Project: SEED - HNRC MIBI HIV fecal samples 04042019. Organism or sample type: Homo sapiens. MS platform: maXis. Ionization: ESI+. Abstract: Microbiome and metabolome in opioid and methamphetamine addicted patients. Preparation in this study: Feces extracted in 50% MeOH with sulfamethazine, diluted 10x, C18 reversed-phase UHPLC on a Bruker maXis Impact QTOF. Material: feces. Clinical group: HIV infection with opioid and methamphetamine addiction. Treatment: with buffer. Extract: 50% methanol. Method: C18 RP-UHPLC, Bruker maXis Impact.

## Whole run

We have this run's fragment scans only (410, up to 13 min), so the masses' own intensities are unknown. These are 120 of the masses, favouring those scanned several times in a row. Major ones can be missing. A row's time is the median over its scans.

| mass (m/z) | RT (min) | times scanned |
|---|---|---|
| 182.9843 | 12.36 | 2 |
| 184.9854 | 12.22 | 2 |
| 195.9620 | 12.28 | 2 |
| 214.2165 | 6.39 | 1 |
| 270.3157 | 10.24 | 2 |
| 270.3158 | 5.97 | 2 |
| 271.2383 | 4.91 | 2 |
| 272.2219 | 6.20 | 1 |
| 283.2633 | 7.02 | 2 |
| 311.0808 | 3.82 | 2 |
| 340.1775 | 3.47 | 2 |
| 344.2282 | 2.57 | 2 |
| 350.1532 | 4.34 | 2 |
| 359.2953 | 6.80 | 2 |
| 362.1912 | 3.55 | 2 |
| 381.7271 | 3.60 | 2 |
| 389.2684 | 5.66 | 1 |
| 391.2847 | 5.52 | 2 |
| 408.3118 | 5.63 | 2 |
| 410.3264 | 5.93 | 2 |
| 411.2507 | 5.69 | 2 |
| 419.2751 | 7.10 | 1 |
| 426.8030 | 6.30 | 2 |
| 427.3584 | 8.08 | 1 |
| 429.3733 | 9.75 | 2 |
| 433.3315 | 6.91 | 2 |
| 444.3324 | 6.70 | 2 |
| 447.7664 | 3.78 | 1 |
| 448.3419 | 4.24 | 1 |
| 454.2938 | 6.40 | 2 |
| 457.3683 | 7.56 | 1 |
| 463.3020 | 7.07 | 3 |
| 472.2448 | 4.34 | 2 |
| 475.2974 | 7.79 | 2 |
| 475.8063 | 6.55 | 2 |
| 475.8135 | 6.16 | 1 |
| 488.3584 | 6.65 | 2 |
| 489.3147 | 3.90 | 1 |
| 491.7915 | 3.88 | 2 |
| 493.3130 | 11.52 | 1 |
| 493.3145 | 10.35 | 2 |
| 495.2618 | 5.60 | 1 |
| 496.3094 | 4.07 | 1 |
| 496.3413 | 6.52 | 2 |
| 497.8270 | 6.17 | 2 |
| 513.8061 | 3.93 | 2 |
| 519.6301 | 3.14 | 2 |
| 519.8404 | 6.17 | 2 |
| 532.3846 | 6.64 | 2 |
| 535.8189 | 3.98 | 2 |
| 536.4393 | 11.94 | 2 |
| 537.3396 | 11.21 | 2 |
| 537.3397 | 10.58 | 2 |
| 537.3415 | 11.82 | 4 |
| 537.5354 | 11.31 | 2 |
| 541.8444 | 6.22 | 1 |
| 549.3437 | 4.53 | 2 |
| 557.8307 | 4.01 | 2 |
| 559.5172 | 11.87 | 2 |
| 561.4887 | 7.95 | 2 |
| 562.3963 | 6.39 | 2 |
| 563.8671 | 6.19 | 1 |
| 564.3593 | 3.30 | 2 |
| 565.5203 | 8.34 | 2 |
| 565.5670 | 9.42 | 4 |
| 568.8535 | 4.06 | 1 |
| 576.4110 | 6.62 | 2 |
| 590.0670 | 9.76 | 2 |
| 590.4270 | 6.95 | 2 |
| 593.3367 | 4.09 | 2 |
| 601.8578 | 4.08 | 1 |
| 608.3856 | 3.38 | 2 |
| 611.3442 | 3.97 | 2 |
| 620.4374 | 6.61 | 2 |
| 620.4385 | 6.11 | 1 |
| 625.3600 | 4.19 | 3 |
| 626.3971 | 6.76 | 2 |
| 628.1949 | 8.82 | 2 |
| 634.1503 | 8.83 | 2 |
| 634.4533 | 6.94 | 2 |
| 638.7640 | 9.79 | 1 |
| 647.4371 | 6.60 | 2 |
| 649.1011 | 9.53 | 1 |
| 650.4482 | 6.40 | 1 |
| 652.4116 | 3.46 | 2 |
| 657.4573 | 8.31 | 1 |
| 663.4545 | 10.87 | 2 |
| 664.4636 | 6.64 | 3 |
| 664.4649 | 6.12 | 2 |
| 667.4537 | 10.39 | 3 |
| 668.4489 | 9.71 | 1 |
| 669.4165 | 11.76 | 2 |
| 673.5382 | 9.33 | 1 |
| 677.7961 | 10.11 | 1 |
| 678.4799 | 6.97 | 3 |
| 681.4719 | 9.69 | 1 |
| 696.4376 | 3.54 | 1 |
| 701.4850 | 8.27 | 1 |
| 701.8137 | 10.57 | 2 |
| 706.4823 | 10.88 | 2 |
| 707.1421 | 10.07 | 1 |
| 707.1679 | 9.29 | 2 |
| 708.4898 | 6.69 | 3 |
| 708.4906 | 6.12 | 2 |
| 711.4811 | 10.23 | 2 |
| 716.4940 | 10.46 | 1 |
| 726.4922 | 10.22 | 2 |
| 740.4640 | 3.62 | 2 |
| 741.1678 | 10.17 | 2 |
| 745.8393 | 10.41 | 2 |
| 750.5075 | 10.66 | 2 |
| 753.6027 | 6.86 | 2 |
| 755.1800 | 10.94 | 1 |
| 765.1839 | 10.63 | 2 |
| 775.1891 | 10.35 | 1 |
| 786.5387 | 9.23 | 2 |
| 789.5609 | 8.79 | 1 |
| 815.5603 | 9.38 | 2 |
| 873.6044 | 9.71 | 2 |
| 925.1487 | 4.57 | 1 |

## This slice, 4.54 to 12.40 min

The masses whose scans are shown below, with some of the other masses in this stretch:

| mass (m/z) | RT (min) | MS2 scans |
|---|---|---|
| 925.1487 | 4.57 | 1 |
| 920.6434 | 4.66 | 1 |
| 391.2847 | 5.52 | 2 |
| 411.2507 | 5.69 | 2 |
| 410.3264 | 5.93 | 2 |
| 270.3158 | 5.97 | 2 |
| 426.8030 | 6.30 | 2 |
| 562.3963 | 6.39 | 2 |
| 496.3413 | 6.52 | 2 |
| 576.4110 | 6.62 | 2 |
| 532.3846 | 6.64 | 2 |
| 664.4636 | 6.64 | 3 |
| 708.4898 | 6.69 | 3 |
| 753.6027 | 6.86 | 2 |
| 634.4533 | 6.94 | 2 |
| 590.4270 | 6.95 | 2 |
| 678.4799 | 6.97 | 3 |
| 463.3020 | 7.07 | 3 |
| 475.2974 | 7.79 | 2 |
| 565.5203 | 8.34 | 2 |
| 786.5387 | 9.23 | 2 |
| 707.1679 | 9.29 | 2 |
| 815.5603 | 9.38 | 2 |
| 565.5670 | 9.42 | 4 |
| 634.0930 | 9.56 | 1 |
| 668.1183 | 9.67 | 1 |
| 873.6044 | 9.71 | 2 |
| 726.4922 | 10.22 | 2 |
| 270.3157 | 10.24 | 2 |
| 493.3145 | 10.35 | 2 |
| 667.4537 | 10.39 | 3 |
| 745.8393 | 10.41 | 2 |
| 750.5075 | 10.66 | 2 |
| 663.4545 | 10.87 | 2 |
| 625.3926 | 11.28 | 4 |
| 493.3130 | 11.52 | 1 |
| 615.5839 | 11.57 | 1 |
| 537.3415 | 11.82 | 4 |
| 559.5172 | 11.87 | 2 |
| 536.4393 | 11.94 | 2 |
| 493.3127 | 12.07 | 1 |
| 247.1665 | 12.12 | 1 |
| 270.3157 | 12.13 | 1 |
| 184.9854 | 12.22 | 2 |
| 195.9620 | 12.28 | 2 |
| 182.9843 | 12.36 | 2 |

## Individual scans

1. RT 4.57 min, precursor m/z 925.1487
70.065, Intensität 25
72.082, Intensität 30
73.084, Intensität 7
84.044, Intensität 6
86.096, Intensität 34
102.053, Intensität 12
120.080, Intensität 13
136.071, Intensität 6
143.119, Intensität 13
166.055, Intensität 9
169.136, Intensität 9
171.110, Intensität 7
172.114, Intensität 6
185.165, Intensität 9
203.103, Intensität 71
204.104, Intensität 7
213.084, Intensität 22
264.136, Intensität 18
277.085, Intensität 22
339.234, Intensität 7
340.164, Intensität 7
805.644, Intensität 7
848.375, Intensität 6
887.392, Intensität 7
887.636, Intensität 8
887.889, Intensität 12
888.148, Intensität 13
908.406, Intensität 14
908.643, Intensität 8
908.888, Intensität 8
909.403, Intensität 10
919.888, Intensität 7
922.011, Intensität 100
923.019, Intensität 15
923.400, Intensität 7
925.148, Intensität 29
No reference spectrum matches. Formula: undetermined. Low-mass fragments fit 120.080 C8H10N+, 86.096 C5H12N+, 70.065 C4H8N+.

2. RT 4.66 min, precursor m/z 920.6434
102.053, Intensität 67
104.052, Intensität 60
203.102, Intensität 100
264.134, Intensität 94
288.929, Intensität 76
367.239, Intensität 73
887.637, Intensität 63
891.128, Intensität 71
Ion formula probably C48H86N7O10+. This ion alone may not settle the call.

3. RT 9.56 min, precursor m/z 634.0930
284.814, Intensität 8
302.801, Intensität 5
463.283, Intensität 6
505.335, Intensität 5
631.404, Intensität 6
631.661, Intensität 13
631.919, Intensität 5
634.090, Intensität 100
Reads as inorganic or metal-containing ion.

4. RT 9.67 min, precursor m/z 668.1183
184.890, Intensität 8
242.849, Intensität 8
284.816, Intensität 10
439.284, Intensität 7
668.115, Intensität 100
Reads as inorganic or metal-containing ion.

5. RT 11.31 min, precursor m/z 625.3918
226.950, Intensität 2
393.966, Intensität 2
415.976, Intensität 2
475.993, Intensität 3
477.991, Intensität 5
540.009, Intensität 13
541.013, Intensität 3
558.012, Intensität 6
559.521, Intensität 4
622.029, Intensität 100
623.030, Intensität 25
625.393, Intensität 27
Ion formula probably C32H58NaO10+. This ion alone may not settle the call. Some main peaks are unassigned, so the spectrum may be mixed.

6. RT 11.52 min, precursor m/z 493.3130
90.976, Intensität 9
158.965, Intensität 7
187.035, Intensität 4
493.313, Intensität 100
Ion formula probably C26H46NaO7+. This ion alone may not settle the call.

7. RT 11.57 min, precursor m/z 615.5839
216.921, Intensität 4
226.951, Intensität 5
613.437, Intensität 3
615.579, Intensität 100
Reads as inorganic or metal-containing ion.

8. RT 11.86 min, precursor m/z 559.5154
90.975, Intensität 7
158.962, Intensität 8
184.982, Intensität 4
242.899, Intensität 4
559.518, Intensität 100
Reads as inorganic or metal-containing ion.

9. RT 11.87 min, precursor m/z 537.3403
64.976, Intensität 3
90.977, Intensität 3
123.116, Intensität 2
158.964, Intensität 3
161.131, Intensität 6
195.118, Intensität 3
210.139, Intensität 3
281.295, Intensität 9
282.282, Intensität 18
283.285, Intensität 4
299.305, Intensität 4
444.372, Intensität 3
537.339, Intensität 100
Ion formula probably C30H49O8+. This scan alone may not settle the call.

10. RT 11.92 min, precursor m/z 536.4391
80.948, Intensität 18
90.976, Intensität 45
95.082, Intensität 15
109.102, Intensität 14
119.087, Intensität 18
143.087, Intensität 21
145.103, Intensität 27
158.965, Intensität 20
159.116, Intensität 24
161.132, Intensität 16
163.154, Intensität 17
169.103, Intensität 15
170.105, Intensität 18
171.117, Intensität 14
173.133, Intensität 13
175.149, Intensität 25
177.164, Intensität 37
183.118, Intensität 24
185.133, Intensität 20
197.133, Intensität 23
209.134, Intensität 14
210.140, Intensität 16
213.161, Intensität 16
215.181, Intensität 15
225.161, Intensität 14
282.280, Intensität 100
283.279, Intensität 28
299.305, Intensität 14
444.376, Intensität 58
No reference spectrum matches. Formula: undetermined. Low-mass fragments fit 171.117 C13H15+, 161.132 C12H17+, 159.116 C12H15+.

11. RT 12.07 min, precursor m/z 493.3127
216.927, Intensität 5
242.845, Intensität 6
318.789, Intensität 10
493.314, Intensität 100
Ion formula probably C26H46NaO7+. This ion alone may not settle the call.

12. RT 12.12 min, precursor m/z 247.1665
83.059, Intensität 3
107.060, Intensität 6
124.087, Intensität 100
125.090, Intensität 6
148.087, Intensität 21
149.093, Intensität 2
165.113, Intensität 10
Ion formula probably C12H19N6+.
Fragment ions:
107.060 C6H7N2+ loss of C6H12N4
124.087 C6H10N3+ loss of C6H9N3
148.087 C8H10N3+ loss of C4H9N3
165.113 C8H13N4+ loss of C4H6N2

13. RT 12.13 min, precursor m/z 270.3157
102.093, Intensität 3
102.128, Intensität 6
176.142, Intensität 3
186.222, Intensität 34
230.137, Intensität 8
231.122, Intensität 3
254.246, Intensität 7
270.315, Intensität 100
Ion formula C18H40N+; adduct and structure open. This scan alone may not settle the call.
Fragment ions:
102.128 C6H16N+ loss of C12H24
186.222 C12H28N+ loss of C6H12
270.315 C18H40N+ precursor

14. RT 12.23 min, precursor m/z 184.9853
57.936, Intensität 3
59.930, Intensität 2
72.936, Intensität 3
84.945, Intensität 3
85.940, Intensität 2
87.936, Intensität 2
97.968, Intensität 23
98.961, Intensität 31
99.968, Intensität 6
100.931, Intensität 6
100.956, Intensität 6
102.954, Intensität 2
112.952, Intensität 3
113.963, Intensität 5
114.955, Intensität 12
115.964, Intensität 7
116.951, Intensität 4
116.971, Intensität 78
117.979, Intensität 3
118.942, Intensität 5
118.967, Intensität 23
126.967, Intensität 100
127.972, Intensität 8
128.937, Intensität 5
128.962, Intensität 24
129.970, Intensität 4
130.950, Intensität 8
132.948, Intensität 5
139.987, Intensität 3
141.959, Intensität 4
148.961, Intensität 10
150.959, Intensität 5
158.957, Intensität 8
Reads as inorganic or metal-containing ion.

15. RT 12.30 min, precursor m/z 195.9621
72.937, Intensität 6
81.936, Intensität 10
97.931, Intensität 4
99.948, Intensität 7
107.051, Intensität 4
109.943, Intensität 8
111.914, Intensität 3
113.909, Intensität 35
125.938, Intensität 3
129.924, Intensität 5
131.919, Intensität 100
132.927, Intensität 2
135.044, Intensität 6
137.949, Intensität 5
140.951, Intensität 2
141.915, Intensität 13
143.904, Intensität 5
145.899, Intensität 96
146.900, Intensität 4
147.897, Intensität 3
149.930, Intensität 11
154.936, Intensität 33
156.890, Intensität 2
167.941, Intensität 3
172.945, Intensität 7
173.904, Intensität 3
Reads as inorganic or metal-containing ion.

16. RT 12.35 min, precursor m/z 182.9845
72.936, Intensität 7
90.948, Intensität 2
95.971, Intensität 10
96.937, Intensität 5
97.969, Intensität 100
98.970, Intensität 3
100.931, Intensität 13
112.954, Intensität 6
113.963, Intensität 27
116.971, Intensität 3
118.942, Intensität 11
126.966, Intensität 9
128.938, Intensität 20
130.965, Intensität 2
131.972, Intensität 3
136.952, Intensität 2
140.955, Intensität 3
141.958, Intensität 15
Reads as inorganic or metal-containing ion.

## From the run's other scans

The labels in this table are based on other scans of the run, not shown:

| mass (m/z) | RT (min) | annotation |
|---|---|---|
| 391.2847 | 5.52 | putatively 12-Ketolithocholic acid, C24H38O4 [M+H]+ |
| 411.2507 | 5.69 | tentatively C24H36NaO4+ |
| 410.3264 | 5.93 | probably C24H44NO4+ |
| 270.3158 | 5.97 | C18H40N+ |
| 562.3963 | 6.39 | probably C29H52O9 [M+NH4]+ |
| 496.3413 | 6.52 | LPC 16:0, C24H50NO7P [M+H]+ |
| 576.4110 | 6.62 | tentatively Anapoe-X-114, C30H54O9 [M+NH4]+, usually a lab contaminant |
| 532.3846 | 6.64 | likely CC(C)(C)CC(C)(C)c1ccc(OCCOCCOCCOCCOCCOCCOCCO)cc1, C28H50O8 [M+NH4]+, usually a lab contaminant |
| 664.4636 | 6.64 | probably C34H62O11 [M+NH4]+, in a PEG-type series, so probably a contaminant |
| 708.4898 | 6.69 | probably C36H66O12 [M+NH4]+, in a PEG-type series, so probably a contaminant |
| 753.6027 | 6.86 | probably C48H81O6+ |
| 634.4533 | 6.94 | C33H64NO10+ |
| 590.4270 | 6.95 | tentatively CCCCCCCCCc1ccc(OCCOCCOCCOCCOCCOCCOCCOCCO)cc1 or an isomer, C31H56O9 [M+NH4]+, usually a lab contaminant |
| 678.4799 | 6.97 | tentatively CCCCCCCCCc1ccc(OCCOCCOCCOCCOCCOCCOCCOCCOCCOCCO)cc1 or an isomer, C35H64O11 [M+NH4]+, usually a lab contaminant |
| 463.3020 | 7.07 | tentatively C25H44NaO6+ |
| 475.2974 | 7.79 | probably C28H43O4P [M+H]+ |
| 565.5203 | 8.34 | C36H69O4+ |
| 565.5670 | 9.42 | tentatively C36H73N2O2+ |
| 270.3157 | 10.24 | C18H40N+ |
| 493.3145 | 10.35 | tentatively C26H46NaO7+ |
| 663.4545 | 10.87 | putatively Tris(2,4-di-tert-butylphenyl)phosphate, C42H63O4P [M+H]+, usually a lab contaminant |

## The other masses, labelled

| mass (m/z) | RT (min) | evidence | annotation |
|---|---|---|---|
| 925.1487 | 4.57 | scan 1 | no label |
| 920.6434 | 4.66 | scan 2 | tentatively C48H86N7O10+ |
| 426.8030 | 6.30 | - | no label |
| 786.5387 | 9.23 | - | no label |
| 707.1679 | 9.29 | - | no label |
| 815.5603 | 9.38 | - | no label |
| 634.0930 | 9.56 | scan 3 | probably an inorganic or metal-containing ion |
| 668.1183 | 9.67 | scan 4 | probably an inorganic or metal-containing ion |
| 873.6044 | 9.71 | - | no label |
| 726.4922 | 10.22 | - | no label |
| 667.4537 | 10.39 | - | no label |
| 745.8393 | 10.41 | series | likely a PEG-type polymer or detergent, in a series 44.026 Da apart in neutral mass |
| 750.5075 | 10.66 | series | likely a PEG-type polymer or detergent, in a series 44.026 Da apart in neutral mass |
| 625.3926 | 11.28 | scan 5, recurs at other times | tentatively C32H58NaO10+ (the spectrum may be mixed) (perhaps background, or a peak's tail) |
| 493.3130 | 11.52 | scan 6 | tentatively C26H46NaO7+ |
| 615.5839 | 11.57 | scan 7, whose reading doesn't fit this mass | no label |
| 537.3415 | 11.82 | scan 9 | tentatively C30H49O8+ |
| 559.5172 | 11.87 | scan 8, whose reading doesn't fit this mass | no label |
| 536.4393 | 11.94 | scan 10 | no label |
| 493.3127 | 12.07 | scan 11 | tentatively C26H46NaO7+ |
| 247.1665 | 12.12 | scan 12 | tentatively C12H19N6+ |
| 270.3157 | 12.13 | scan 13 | probably C18H40N+ |
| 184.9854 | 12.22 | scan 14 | probably an inorganic or metal-containing ion |
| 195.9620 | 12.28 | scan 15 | probably an inorganic or metal-containing ion |
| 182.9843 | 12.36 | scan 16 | probably an inorganic or metal-containing ion |